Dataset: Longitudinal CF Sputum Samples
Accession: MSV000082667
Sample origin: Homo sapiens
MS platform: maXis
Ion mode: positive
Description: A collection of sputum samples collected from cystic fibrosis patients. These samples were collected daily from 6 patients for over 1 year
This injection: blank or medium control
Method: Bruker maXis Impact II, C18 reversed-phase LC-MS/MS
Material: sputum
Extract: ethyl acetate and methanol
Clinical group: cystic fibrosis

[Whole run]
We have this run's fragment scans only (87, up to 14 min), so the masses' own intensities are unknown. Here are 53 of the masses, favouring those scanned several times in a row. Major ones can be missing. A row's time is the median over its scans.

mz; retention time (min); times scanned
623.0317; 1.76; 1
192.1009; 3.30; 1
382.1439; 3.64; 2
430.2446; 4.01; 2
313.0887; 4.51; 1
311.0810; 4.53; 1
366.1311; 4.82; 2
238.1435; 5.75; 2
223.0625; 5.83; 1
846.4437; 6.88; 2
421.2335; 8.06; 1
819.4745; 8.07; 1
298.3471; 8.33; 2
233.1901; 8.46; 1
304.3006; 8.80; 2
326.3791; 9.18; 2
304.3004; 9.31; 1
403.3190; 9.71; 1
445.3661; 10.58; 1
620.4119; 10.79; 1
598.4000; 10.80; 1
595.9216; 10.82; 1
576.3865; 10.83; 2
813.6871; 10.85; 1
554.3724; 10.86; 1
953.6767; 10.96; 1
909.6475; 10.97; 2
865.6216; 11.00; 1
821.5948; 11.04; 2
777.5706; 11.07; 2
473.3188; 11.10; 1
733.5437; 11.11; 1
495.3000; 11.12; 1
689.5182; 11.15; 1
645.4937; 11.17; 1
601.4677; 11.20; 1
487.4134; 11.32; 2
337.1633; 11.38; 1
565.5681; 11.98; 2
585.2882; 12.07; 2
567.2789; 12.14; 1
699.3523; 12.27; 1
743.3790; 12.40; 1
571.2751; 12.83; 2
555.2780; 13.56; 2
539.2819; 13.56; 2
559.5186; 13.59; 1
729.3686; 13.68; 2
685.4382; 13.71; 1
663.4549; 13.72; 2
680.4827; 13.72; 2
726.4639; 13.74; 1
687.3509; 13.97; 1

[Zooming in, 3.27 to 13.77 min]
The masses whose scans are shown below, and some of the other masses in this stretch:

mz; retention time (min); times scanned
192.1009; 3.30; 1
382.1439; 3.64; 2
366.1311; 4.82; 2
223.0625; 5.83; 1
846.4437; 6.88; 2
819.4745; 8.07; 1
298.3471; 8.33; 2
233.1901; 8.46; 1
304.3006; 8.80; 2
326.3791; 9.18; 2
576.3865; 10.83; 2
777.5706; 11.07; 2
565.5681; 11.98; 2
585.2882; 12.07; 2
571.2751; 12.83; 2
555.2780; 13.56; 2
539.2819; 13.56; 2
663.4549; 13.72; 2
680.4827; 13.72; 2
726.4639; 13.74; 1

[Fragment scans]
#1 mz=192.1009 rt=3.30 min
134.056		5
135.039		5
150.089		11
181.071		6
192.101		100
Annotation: Ion formula C11H14NO2+; adduct and structure open.

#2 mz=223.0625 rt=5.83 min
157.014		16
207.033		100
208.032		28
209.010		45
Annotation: Reads as siloxane background ion. Estimated probability 0.95.

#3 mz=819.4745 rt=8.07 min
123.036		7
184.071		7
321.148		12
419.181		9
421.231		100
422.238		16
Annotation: Ion formula probably C36H78NaO14P2+. Estimated probability 0.82.

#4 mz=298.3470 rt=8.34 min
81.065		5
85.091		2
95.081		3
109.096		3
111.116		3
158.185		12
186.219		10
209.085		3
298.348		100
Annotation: Ion formula probably C20H44N+.

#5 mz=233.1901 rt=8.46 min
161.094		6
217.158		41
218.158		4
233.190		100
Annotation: C16H25O+; most likely C16H24O as [M+H]+. No structure assigned. Estimated probability 0.81.
Possible structures for C16H24O [M+H]+ (probability):
- 11% 1-(3,5-ditert-butylphenyl)ethanone, CC(=O)c1cc(C(C)(C)C)cc(C(C)(C)C)c1
- 4% p-Octylacetophenone, CCCCCCCCc1ccc(C(C)=O)cc1
- 85% not listed
Assigned peaks:
- m/z 233.190 C16H25O+ precursor
- m/z 217.158 C15H21O+
- m/z 161.094 C11H13O+

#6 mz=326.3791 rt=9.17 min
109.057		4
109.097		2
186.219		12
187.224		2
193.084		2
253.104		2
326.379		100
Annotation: Ion formula probably C22H48N+.

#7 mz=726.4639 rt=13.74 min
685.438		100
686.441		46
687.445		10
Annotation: Candidate ion formulas, none certain: C35H68NO14+, score 0.12.

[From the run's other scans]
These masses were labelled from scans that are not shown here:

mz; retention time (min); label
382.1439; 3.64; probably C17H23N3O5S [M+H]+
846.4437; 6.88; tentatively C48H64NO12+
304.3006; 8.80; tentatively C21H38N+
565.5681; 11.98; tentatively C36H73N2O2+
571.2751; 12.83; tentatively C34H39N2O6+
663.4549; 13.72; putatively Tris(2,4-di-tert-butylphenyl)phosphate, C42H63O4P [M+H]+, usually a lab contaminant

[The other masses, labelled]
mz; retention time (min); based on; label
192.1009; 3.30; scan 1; probably C11H14NO2+
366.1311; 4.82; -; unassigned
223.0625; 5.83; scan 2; probably a siloxane background ion
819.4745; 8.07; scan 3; tentatively C36H78NaO14P2+
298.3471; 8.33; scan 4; tentatively C20H44N+
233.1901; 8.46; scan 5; probably C16H24O [M+H]+
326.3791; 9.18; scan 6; tentatively C22H48N+
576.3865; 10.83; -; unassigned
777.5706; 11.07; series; probably a PEG-type polymer or detergent, in a series with steps of C2H4O
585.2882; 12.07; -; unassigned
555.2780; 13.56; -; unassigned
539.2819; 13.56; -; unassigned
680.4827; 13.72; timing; probably [M+NH4]+ of the molecule that gives 663.4549 (putatively Tris(2,4-di-tert-butylphenyl)phosphate), usually a lab contaminant
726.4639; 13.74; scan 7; unassigned

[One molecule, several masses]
- At 13.72 min, 2 masses probably come from one molecule, putatively Tris(2,4-di-tert-butylphenyl)phosphate (C42H63O4P), usually a lab contaminant: 663.4549 [M+H]+ and 680.4827 [M+NH4]+.